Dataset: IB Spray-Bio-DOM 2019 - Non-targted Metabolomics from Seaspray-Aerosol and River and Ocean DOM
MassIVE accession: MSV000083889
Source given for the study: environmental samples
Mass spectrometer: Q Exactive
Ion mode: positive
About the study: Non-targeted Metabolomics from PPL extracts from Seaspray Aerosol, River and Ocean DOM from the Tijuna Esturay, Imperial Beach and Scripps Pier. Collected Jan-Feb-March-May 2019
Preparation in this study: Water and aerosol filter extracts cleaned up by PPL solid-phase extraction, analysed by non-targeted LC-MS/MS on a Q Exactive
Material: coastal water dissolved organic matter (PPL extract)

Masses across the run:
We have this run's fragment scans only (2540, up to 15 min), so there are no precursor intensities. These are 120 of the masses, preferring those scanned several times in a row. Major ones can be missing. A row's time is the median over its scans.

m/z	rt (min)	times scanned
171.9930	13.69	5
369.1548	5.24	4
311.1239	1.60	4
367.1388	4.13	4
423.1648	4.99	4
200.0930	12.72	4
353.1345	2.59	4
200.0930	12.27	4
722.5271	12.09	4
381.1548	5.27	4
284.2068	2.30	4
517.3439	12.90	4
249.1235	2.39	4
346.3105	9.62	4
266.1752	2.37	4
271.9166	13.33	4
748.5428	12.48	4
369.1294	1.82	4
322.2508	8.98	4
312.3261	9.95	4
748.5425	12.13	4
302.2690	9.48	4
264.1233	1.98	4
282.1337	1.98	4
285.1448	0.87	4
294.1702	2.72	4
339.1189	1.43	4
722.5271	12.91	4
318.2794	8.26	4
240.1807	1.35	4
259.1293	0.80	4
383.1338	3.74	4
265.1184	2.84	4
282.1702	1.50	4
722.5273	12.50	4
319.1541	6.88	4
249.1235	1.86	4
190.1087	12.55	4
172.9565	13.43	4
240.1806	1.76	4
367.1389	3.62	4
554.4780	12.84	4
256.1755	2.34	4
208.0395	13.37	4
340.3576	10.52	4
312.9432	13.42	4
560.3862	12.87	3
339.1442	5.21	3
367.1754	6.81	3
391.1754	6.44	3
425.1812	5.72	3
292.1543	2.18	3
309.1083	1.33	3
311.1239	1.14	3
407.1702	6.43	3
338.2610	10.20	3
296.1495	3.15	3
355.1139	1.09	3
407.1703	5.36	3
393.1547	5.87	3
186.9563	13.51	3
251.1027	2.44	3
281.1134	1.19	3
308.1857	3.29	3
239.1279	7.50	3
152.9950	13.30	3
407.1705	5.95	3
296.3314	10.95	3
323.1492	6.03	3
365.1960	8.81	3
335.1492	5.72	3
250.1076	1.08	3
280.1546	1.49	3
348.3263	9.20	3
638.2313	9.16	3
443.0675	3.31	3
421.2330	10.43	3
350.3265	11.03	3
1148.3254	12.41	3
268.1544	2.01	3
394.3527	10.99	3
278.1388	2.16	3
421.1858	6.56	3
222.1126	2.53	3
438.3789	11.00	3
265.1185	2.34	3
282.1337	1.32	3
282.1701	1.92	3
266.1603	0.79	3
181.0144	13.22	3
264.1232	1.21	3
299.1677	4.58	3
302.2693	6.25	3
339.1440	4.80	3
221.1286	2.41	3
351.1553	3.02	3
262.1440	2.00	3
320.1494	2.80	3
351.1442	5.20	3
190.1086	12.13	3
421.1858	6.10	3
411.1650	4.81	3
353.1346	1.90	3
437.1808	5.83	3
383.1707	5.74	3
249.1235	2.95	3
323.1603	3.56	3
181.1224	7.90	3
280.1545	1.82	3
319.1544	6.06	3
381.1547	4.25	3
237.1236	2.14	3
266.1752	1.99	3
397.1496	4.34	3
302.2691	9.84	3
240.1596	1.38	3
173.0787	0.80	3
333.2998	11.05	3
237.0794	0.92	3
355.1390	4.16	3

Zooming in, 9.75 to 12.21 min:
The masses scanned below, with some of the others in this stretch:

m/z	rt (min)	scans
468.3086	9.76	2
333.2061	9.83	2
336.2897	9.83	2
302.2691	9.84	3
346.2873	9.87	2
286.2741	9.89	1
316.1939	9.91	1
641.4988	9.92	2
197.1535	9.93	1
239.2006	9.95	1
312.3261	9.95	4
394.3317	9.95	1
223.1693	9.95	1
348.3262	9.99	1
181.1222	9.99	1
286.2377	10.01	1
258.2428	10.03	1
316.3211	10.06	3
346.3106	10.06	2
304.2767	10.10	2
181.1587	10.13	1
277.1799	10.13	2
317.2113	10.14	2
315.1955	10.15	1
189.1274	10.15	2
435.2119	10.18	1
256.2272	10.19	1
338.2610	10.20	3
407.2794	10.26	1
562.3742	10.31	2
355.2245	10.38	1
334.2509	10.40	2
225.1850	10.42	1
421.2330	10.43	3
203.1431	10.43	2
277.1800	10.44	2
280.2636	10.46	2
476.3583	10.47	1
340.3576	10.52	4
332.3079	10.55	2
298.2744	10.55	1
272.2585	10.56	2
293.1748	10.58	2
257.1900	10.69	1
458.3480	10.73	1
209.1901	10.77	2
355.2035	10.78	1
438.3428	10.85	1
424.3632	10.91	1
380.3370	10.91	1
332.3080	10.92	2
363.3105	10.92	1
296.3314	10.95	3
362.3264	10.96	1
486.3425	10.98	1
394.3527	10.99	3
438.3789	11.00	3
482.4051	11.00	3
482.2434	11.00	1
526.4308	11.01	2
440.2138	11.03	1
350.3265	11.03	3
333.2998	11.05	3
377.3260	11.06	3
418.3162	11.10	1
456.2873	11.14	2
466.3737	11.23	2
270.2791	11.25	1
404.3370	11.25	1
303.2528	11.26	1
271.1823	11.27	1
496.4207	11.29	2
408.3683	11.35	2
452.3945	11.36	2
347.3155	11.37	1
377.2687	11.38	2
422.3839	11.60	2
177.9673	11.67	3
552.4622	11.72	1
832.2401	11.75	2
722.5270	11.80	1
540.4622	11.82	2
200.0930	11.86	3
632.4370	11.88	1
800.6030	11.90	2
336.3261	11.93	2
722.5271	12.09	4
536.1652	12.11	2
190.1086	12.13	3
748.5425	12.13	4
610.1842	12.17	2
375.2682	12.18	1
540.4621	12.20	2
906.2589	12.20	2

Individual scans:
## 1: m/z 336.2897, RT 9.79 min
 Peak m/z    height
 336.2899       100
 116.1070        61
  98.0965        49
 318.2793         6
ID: Likely formula C21H37NO2 ([M+H]+, ion C21H38NO2+).
Peak assignments:
98.0965 = C6H12N+
116.1070 = C6H14NO+
318.2793 = C21H36NO+ (loss of H2O)
336.2899 = precursor

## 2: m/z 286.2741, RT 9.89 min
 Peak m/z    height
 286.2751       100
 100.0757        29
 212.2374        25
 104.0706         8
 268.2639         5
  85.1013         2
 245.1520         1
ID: Likely formula C17H35NO2 ([M+H]+, ion C17H36NO2+).
Peak assignments:
85.1013 = C6H13+
100.0757 = C5H10NO+ (loss of C12H26O)
104.0706 = C4H10NO2+ (loss of C13H26)
212.2374 = C14H30N+ (loss of C3H6O2)
268.2639 = C17H34NO+ (loss of H2O)
286.2751 = precursor

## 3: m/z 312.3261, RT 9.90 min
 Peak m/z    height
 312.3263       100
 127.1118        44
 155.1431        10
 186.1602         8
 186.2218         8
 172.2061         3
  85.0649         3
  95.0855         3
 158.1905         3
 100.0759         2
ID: The ion is C20H42NO+.
Peak assignments:
85.0649 = C5H9O+
95.0855 = C7H11+
100.0759 = C5H10NO+
127.1118 = C8H15O+ (loss of C12H27N)
155.1431 = C10H19O+ (loss of C10H23N)
158.1905 = C10H24N+ (loss of C10H18O)
172.2061 = C11H26N+ (loss of C9H16O)
186.2218 = C12H28N+ (loss of C8H14O)
312.3263 = precursor

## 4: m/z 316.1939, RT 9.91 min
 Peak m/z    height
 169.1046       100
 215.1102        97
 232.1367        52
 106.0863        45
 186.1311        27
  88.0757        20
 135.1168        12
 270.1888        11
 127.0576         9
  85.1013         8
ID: Likely formula C16H29NO3S ([M+H]+, ion C16H30NO3S+).
Peak assignments:
85.1013 = C6H13+
88.0757 = C4H10NO+
106.0863 = C4H12NO2+
127.0576 = C7H11S+ (loss of C9H19NO3)
135.1168 = C10H15+ (loss of C6H15NO3S)
169.1046 = C10H17S+ (loss of C6H13NO3)
186.1311 = C10H20NS+ (loss of C6H10O3)
215.1102 = C11H19O2S+ (loss of C5H11NO)
232.1367 = C11H22NO2S+ (loss of C5H8O)
270.1888 = C15H28NOS+ (loss of CH2O2)

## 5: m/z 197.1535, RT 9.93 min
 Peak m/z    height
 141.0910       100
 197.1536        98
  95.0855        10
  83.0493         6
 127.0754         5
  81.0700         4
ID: The ion is C12H21O2+.
Peak assignments:
81.0700 = C6H9+ (loss of C6H12O2)
83.0493 = C5H7O+ (loss of C7H14O)
95.0855 = C7H11+ (loss of C5H10O2)
127.0754 = C7H11O2+ (loss of C5H10)
141.0910 = C8H13O2+ (loss of C4H8)
197.1536 = precursor

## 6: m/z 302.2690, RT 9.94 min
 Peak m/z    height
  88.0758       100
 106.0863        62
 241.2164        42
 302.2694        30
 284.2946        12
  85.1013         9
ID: Level 3: related to the [M+H]+ ion of Lauryl diethanolamide, CCCCCCCCCCCC(=O)N(CCO)CCO, with +CH2 (+14.0157 Da). (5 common, 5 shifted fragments) Likely C17H35NO3, observed as [M+H]+. The formula is firmer than the structure.
Peak assignments:
85.1013 = C6H13+
88.0758 = C4H10NO+
106.0863 = C4H12NO2+ (loss of C13H24O)
241.2164 = C15H29O2+ (loss of C2H7NO)
302.2694 = precursor

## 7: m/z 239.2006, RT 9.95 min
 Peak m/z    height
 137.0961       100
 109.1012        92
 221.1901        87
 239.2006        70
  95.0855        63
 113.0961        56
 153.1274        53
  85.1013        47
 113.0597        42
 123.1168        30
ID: Likely formula C15H26O2 ([M+H]+, ion C15H27O2+).
Peak assignments:
85.1013 = C6H13+ (loss of C9H14O2)
95.0855 = C7H11+ (loss of C8H16O2)
109.1012 = C8H13+ (loss of C7H14O2)
113.0597 = C6H9O2+ (loss of C9H18)
113.0961 = C7H13O+ (loss of C8H14O)
123.1168 = C9H15+ (loss of C6H12O2)
137.0961 = C9H13O+ (loss of C6H14O)
153.1274 = C10H17O+ (loss of C5H10O)
221.1901 = C15H25O+ (loss of H2O)
239.2006 = precursor

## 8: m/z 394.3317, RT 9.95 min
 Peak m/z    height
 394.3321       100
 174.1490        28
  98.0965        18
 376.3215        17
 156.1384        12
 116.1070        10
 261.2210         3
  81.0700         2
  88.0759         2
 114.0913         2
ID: Likely formula C24H43NO3 ([M+H]+, ion C24H44NO3+).
Peak assignments:
81.0700 = C6H9+
88.0759 = C4H10NO+
98.0965 = C6H12N+
114.0913 = C6H12NO+
116.1070 = C6H14NO+
156.1384 = C9H18NO+
174.1490 = C9H20NO2+
261.2210 = C18H29O+ (loss of C6H15NO2)
376.3215 = C24H42NO2+ (loss of H2O)
394.3321 = precursor

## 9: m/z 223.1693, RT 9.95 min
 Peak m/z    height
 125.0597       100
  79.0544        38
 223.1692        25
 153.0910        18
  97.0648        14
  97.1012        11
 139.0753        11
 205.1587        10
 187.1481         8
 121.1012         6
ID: Likely formula C14H22O2 ([M+H]+, ion C14H23O2+).
Peak assignments:
79.0544 = C6H7+ (loss of C8H16O2)
97.0648 = C6H9O+ (loss of C8H14O)
97.1012 = C7H13+ (loss of C7H10O2)
121.1012 = C9H13+ (loss of C5H10O2)
125.0597 = C7H9O2+ (loss of C7H14)
139.0753 = C8H11O2+ (loss of C6H12)
153.0910 = C9H13O2+ (loss of C5H10)
187.1481 = C14H19+ (loss of 2 H2O)
205.1587 = C14H21O+ (loss of H2O)
223.1692 = precursor

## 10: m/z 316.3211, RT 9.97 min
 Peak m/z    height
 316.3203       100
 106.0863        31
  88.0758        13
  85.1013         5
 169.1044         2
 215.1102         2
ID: The ion is C19H42NO2+.
Peak assignments:
85.1013 = C6H13+
316.3203 = precursor

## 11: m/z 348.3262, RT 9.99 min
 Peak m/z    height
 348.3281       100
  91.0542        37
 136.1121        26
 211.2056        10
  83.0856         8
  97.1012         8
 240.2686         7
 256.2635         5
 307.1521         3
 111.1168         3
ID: The ion is C23H42NO+. Class: Benzene and substituted derivatives.
Peak assignments:
83.0856 = C6H11+
91.0542 = C7H7+
97.1012 = C7H13+
111.1168 = C8H15+
136.1121 = C9H14N+
211.2056 = C14H27O+ (loss of C9H15N)
240.2686 = C16H34N+ (loss of C7H8O)
256.2635 = C16H34NO+ (loss of C7H8)
348.3281 = precursor

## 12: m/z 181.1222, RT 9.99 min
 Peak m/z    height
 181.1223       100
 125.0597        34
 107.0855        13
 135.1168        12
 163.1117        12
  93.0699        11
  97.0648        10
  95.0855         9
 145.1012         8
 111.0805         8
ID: Likely formula C11H16O2 ([M+H]+, ion C11H17O2+).
Peak assignments:
93.0699 = C7H9+ (loss of C4H8O2)
95.0855 = C7H11+ (loss of C4H6O2)
97.0648 = C6H9O+ (loss of C5H8O)
107.0855 = C8H11+ (loss of C3H6O2)
111.0805 = C7H11O+ (loss of C4H6O)
125.0597 = C7H9O2+ (loss of C4H8)
135.1168 = C10H15+ (loss of CH2O2)
145.1012 = C11H13+ (loss of 2 H2O)
163.1117 = C11H15O+ (loss of H2O)
181.1223 = precursor

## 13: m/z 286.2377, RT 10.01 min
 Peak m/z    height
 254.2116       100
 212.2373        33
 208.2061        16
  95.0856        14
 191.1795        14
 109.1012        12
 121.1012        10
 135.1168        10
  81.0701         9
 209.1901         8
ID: Likely formula C16H31NO3 ([M+H]+, ion C16H32NO3+).
Peak assignments:
81.0701 = C6H9+
95.0856 = C7H11+ (loss of C9H21NO3)
109.1012 = C8H13+ (loss of C8H19NO3)
121.1012 = C9H13+
135.1168 = C10H15+
191.1795 = C14H23+
208.2061 = C14H26N+ (loss of C2H6O3)
209.1901 = C14H25O+ (loss of C2H7NO2)
212.2373 = C14H30N+ (loss of C2H2O3)
254.2116 = C15H28NO2+ (loss of CH4O)

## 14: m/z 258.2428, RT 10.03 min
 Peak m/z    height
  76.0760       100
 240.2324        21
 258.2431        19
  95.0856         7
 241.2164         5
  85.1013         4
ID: [M+H]+, C15H31NO2, C(CCCCCCC)CCCC(=O)NCC(C)O, Lauric isopropanolamide [level 2] The spectrum does not place double bonds or branches.
Peak assignments:
76.0760 = C3H10NO+ (loss of C12H22O)
85.1013 = C6H13+ (loss of C9H19NO2)
95.0856 = C7H11+
240.2324 = C15H30NO+ (loss of H2O)
241.2164 = C15H29O2+ (loss of NH3)
258.2431 = precursor

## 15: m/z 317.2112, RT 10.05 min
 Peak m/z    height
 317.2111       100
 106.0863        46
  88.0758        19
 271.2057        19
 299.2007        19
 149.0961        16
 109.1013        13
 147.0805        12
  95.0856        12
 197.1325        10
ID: The ion is C20H29O3+.
Peak assignments:
95.0856 = C7H11+
109.1013 = C8H13+
147.0805 = C10H11O+ (loss of C10H18O2)
149.0961 = C10H13O+ (loss of C10H16O2)
197.1325 = C15H17+ (loss of C5H12O3)
271.2057 = C19H27O+ (loss of CH2O2)
299.2007 = C20H27O2+ (loss of H2O)
317.2111 = precursor

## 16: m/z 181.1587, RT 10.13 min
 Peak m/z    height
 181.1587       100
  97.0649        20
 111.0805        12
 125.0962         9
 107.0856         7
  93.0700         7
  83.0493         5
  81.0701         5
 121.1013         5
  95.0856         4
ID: The ion is C12H21O+.
Peak assignments:
81.0701 = C6H9+ (loss of C6H12O)
83.0493 = C5H7O+ (loss of C7H14)
93.0700 = C7H9+ (loss of C5H12O)
95.0856 = C7H11+ (loss of C5H10O)
97.0649 = C6H9O+ (loss of C6H12)
107.0856 = C8H11+ (loss of C4H10O)
111.0805 = C7H11O+ (loss of C5H10)
121.1013 = C9H13+ (loss of C3H8O)
125.0962 = C8H13O+ (loss of C4H8)
181.1587 = precursor

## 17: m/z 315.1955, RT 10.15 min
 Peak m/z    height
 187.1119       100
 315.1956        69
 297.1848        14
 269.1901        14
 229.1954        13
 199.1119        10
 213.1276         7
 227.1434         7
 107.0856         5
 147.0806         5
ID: Level 3: C20H26O3 | [M+H]+ | 1,4a-dimethyl-9-oxo-7-propan-2-yl-3,4,10,10a-tetrahydro-2H-phenanthrene-1-carboxylic acid or isomer | CC(C)c1ccc2c(c1)C(=O)CC1C(C)(C(=O)O)CCCC21C. Class: Prenol lipids.
Peak assignments:
107.0856 = C8H11+
147.0806 = C10H11O+ (loss of C10H16O2)
187.1119 = C13H15O+ (loss of C7H12O2)
199.1119 = C14H15O+ (loss of C6H12O2)
213.1276 = C15H17O+ (loss of C5H10O2)
227.1434 = C16H19O+ (loss of C4H8O2)
269.1901 = C19H25O+ (loss of CH2O2)
315.1956 = precursor

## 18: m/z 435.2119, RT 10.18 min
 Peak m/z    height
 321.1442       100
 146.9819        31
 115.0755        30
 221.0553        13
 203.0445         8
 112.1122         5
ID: Likely formula C18H37O8P ([M+Na]+, ion C18H37NaO8P+). Class: Organic phosphoric acids and derivatives.
Peak assignments:
115.0755 = C6H11O2+
146.9819 = C2H5NaO4P+
203.0445 = C6H13NaO4P+
221.0553 = C6H15NaO5P+
321.1442 = C12H27NaO6P+ (loss of C6H10O2)
Ranked candidates for C18H37O8P [M+Na]+:
bis(2-butoxyethyl) 2-(4-oxobutoxy)ethyl phosphate, CCCCOCCOP(=O)(OCCOCCCC)OCCOCCCC=O 11%
CCCCOCCOP(=O)(OCCOCCCC)OCCOC(=O)CCC (in silico) 8%
CCCCOCCOP(=O)(OCCOCCCC)OCCOC(=O)C(C)C (in silico) 3%
other 78%

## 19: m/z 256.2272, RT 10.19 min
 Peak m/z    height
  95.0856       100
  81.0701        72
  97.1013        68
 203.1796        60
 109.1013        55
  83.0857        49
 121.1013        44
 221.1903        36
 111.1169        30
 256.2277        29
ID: The ion is C15H30NO2+.
Peak assignments:
81.0701 = C6H9+ (loss of C9H21NO2)
83.0857 = C6H11+ (loss of C9H19NO2)
95.0856 = C7H11+ (loss of C8H19NO2)
97.1013 = C7H13+ (loss of C8H17NO2)
109.1013 = C8H13+ (loss of C7H17NO2)
111.1169 = C8H15+ (loss of C7H15NO2)
121.1013 = C9H13+
203.1796 = C15H23+ (loss of 2 H2O + NH3)
221.1903 = C15H25O+ (loss of H2O + NH3)
256.2277 = precursor

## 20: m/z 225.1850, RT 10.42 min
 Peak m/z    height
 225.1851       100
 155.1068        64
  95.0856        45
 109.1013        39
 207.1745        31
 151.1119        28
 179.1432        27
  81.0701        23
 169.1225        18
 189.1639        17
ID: The ion is C14H25O2+.
Peak assignments:
81.0701 = C6H9+ (loss of C8H16O2)
95.0856 = C7H11+ (loss of C7H14O2)
109.1013 = C8H13+ (loss of C6H12O2)
151.1119 = C10H15O+ (loss of C4H10O)
155.1068 = C9H15O2+ (loss of C5H10)
169.1225 = C10H17O2+ (loss of C4H8)
179.1432 = C12H19O+ (loss of C2H6O)
189.1639 = C14H21+ (loss of 2 H2O)
207.1745 = C14H23O+ (loss of H2O)
225.1851 = precursor

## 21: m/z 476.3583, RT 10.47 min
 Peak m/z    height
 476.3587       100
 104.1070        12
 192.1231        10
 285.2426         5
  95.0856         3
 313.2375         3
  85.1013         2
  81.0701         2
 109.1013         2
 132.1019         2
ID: Best ion formula, uncertain: C25H50NO7+.
Peak assignments:
81.0701 = C6H9+
85.1013 = C6H13+
95.0856 = C7H11+
104.1070 = C5H14NO+
109.1013 = C8H13+
132.1019 = C6H14NO2+
192.1231 = C8H18NO4+
285.2426 = C17H33O3+ (loss of C8H17NO4)
313.2375 = C18H33O4+ (loss of C7H17NO3)
476.3587 = precursor

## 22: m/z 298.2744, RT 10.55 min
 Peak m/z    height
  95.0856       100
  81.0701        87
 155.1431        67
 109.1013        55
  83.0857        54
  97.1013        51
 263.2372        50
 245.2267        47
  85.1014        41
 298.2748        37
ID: The ion is C18H36NO2+. Class: Fatty Acyls.
Peak assignments:
81.0701 = C6H9+
83.0857 = C6H11+
85.1014 = C6H13+
95.0856 = C7H11+
97.1013 = C7H13+
109.1013 = C8H13+ (loss of C10H23NO2)
155.1431 = C10H19O+ (loss of C8H17NO)
245.2267 = C18H29+ (loss of 2 H2O + NH3)
263.2372 = C18H31O+ (loss of H2O + NH3)
298.2748 = precursor

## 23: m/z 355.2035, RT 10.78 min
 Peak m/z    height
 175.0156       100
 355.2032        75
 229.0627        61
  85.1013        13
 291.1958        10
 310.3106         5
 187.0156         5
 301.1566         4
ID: Likely formula C19H31O4P ([M+H]+, ion C19H32O4P+). Class: Organic phosphoric acids and derivatives.
Peak assignments:
85.1013 = C6H13+
175.0156 = C6H8O4P+ (loss of C13H24)
187.0156 = C7H8O4P+ (loss of C12H24)
229.0627 = C10H14O4P+ (loss of C9H18)
301.1566 = C15H26O4P+ (loss of C4H6)
355.2032 = precursor

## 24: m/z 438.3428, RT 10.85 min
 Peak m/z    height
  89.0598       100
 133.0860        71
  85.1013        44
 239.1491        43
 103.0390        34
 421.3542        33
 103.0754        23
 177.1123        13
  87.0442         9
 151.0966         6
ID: Likely formula C22H44O7 ([M+NH4]+, ion C22H48NO7+).
Peak assignments:
85.1013 = C6H13+
87.0442 = C4H7O2+
89.0598 = C4H9O2+
103.0390 = C4H7O3+
103.0754 = C5H11O2+
133.0860 = C6H13O3+
151.0966 = C6H15O4+
177.1123 = C8H17O4+
239.1491 = C10H23O6+ (loss of C12H25NO)

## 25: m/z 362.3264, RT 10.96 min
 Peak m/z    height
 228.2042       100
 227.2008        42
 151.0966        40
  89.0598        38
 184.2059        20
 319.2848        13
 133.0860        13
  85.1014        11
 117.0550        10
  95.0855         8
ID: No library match. No confident formula. Small ions: 151.0966 C6H15O4+, 133.0860 C6H13O3+, 117.0550 C5H9O3+, 95.0855 C7H11+, 89.0598 C4H9O2+, 85.1014 C6H13+. Often a marker: 89.0598 (polyethylene glycol unit); isomers are possible.

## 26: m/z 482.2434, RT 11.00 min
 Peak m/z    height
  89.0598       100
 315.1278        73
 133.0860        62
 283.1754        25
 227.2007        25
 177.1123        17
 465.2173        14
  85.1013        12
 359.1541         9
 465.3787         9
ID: Likely formula C23H38Cl2O5 ([M+NH4]+, ion C23H42Cl2NO5+). Class: Benzene and substituted derivatives.
Peak assignments:
85.1013 = C6H13+
227.2007 = C14H27O2+
465.2173 = C23H39Cl2O5+ (loss of NH3)
Ranked candidates for C23H38Cl2O5 [M+NH4]+:
CCCCCCCCCc1cc(Cl)c(OCCOCCOCCOCCO)c(Cl)c1 (in silico) 12%
CCCCCCCCCc1ccc(OCCOCCOCCOCCO)c(Cl)c1Cl (in silico) 4%
CCCCCCCCCc1cc(Cl)cc(Cl)c1OCCOCCOCCOCCO (in silico) 3%
other 81%

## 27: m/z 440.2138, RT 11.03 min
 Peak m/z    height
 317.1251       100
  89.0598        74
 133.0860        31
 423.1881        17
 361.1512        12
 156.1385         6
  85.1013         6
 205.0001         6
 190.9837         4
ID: Best ion formula, uncertain: C21H38Cl2NO4+. What was isolated is the M+2 isotope of that ion.

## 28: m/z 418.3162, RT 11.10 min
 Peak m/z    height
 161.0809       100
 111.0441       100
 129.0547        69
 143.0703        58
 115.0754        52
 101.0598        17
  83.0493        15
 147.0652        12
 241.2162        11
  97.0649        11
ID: Likely formula C22H40O6 ([M+NH4]+, ion C22H44NO6+). Class: Fatty Acyls.
Peak assignments:
83.0493 = C5H7O+
97.0649 = C6H9O+
101.0598 = C5H9O2+
111.0441 = C6H7O2+
115.0754 = C6H11O2+
129.0547 = C6H9O3+
143.0703 = C7H11O3+
147.0652 = C6H11O4+
161.0809 = C7H13O4+
241.2162 = C15H29O2+ (loss of C7H15NO4)

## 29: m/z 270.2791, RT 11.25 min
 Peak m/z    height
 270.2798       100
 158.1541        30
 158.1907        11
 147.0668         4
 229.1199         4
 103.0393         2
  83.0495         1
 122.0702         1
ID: The ion is C17H36NO+.
Peak assignments:
83.0495 = C5H7O+
158.1541 = C9H20NO+ (loss of C8H16)
158.1907 = C10H24N+ (loss of C7H12O)
270.2798 = precursor
Ranked candidates for C17H35NO [M+H]+:
N-octylnonanamide, CCCCCCCCNC(=O)CCCCCCCC 21%
other 79%

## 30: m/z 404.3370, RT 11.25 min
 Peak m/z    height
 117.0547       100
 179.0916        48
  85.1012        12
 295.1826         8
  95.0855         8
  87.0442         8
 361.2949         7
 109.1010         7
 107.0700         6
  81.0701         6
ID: Best ion formula, uncertain: C22H46NO5+. This ion alone may not settle the call.
Peak assignments:
81.0701 = C6H9+
85.1012 = C6H13+
87.0442 = C4H7O2+
95.0855 = C7H11+
107.0700 = C4H11O3+
109.1010 = C8H13+
117.0547 = C5H9O3+
179.0916 = C7H15O5+
361.2949 = C20H41O5+ (loss of C2H5N)

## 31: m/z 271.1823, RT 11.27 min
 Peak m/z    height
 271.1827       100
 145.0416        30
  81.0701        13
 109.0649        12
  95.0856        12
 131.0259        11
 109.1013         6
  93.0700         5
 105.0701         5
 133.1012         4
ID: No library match. Tentative formulas, best first: C15H28O2P+, score 0.12. Small ions: 133.1012 C10H13+, 109.1013 C8H13+, 109.0649 C7H9O+, 105.0701 C8H9+, 95.0856 C7H11+, 93.0700 C7H9+, 81.0701 C6H9+.

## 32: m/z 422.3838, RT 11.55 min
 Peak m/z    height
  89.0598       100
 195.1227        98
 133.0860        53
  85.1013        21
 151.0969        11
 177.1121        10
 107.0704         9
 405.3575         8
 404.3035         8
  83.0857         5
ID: Likely formula C23H48O5 ([M+NH4]+, ion C23H52NO5+). Class: Organooxygen compounds.
Peak assignments:
83.0857 = C6H11+
85.1013 = C6H13+
107.0704 = C4H11O3+
151.0969 = C6H15O4+
195.1227 = C8H19O5+
405.3575 = C23H49O5+ (loss of NH3)
Ranked candidates for C23H48O5 [M+NH4]+:
2-[2-[2-(2-pentadecoxyethoxy)ethoxy]ethoxy]ethanol, CCCCCCCCCCCCCCCOCCOCCOCCOCCO 52%
other 48%

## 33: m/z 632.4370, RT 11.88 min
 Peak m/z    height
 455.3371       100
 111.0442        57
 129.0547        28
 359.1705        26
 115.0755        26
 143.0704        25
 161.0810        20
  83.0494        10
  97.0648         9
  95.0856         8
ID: [M+NH4]+ of C33H58O10; a weak lead is CCCCCCCCCCCCCCCC(=O)OCC(COC(=O)CCCCC(=O)OC)OC(=O)CCCCC(=O)OC or something close to it. Class: Glycerolipids.
Peak assignments:
83.0494 = C5H7O+
95.0856 = C7H11+
97.0648 = C6H9O+
111.0442 = C6H7O2+
115.0755 = C6H11O2+
129.0547 = C6H9O3+
143.0704 = C7H11O3+
161.0810 = C7H13O4+
359.1705 = C17H27O8+
455.3371 = C26H47O6+ (loss of C7H15NO4)
Ranked candidates for C33H58O10 [M+NH4]+:
CCCCCCCCCCCCCCCC(=O)OCC(COC(=O)CCCCC(=O)OC)OC(=O)CCCCC(=O)OC 13%
C=C(CCCCCCCCCCCCCC)OOCC(COC(=O)CCCCC(=O)OC)OC(=O)CCCCC(=O)OC 7%
other 80%

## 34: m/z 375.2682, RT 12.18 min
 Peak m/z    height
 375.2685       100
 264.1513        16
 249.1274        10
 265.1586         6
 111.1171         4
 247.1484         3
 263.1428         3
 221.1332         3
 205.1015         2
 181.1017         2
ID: Best ion formula, uncertain: C27H35O+.
Peak assignments:
111.1171 = C8H15+
181.1017 = C14H13+ (loss of C13H22O)
205.1015 = C16H13+ (loss of C11H22O)
221.1332 = C17H17+ (loss of C10H18O)
247.1484 = C19H19+ (loss of C8H16O)
249.1274 = C18H17O+ (loss of C9H18)
263.1428 = C19H19O+ (loss of C8H16)
264.1513 = C19H20O+•
265.1586 = C19H21O+ (loss of C8H14)
375.2685 = precursor

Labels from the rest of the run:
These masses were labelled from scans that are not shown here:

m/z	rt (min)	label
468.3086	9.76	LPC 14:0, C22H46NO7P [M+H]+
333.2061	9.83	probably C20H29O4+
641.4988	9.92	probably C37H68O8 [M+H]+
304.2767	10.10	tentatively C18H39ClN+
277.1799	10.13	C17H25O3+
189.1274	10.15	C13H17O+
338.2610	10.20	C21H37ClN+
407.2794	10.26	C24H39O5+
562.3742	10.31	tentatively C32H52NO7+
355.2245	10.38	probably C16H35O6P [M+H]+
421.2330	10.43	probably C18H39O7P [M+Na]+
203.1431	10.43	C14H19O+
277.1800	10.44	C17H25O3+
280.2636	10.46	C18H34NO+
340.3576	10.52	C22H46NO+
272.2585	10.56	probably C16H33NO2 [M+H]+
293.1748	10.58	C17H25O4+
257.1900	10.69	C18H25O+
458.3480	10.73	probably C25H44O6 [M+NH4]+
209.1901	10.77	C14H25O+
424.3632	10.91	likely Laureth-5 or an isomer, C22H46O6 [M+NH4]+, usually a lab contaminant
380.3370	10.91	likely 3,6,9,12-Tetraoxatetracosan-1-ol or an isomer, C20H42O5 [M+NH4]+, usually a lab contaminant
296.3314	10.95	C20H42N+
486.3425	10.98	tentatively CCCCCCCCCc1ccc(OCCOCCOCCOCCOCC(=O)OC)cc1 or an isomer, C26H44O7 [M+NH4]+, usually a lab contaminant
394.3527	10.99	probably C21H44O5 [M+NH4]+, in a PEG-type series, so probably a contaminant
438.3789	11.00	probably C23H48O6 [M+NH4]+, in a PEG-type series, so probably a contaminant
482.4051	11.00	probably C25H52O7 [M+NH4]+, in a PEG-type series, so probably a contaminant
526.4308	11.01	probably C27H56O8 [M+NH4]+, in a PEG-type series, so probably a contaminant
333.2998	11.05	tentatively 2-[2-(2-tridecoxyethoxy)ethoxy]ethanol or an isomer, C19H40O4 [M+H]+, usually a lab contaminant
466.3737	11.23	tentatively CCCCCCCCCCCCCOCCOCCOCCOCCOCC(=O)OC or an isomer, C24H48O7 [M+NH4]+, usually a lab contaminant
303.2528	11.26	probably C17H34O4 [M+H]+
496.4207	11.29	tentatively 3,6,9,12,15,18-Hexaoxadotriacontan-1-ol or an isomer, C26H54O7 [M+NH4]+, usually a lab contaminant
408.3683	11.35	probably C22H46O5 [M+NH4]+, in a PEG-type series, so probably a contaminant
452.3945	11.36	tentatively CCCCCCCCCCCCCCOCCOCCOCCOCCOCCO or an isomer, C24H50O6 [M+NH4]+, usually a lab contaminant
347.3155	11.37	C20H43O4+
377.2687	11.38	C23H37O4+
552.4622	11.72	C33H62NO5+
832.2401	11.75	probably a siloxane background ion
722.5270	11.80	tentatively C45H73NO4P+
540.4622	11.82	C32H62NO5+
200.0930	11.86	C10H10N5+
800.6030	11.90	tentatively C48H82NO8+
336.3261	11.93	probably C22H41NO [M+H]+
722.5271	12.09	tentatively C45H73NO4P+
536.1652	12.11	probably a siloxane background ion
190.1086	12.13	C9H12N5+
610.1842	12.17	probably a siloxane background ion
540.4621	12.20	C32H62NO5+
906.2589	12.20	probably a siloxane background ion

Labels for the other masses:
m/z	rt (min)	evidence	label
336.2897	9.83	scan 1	probably C21H37NO2 [M+H]+
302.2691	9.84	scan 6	probably C17H35NO3 [M+H]+
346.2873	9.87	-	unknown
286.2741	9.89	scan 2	probably C17H35NO2 [M+H]+
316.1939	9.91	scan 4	probably C16H29NO3S [M+H]+
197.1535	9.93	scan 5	C12H21O2+
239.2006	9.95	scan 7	probably C15H26O2 [M+H]+
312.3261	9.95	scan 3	C20H42NO+
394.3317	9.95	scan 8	probably C24H43NO3 [M+H]+
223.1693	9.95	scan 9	probably C14H22O2 [M+H]+
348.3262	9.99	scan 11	C23H42NO+
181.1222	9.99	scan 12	probably C11H16O2 [M+H]+
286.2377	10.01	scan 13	probably C16H31NO3 [M+H]+
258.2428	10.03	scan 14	putatively Lauric isopropanolamide or an isomer, C15H31NO2 [M+H]+
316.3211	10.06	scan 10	C19H42NO2+
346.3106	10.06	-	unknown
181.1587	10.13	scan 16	C12H21O+
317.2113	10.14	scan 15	C20H29O3+
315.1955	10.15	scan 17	tentatively 1,4a-dimethyl-9-oxo-7-propan-2-yl-3,4,10,10a-tetrahydro-2H-phenanthrene-1-carboxylic acid or an isomer, C20H26O3 [M+H]+
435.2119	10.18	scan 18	probably C18H37O8P [M+Na]+
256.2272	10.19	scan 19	C15H30NO2+
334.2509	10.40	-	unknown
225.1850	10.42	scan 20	C14H25O2+
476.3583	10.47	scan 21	tentatively C25H50NO7+
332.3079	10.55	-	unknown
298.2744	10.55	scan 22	C18H36NO2+
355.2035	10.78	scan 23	probably C19H31O4P [M+H]+
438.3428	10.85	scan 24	probably C22H44O7 [M+NH4]+
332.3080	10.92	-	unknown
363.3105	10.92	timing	probably [M+H]+ of the molecule that gives 380.3370 (likely 3,6,9,12-Tetraoxatetracosan-1-ol or an isomer), usually a lab contaminant
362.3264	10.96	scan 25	unknown
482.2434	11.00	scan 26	probably C23H38Cl2O5 [M+NH4]+
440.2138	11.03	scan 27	perhaps an isotope peak of C21H38Cl2NO4+
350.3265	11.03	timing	probably [M+NH4]+ of the molecule that gives 333.2998 (tentatively 2-[2-(2-tridecoxyethoxy)ethoxy]ethanol or an isomer), usually a lab contaminant
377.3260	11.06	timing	probably [M+H]+ of the molecule that gives 394.3527 (C21H44O5), in a PEG-type series, so probably a contaminant
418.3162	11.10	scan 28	probably C22H40O6 [M+NH4]+
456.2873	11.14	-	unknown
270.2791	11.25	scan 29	C17H36NO+
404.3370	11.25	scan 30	tentatively C22H46NO5+
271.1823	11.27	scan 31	unknown
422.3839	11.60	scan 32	probably C23H48O5 [M+NH4]+, in a PEG-type series, so probably a contaminant
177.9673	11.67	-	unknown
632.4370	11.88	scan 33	tentatively CCCCCCCCCCCCCCCC(=O)OCC(COC(=O)CCCCC(=O)OC)OC(=O)CCCCC(=O)OC or an isomer, C33H58O10 [M+NH4]+
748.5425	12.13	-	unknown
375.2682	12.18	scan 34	tentatively C27H35O+

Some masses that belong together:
- At 10.91 min, 2 masses probably come from one molecule, likely 3,6,9,12-Tetraoxatetracosan-1-ol or an isomer (C20H42O5), usually a lab contaminant: 380.3370 [M+NH4]+ and 363.3105 [M+H]+.
- At 10.99 min, 2 masses probably come from one molecule, C21H44O5, in a PEG-type series, so probably a contaminant: 394.3527 [M+NH4]+ and 377.3260 [M+H]+.
- At 11.05 min, 2 masses probably come from one molecule, tentatively 2-[2-(2-tridecoxyethoxy)ethoxy]ethanol or an isomer (C19H40O4), usually a lab contaminant: 333.2998 [M+H]+ and 350.3265 [M+NH4]+.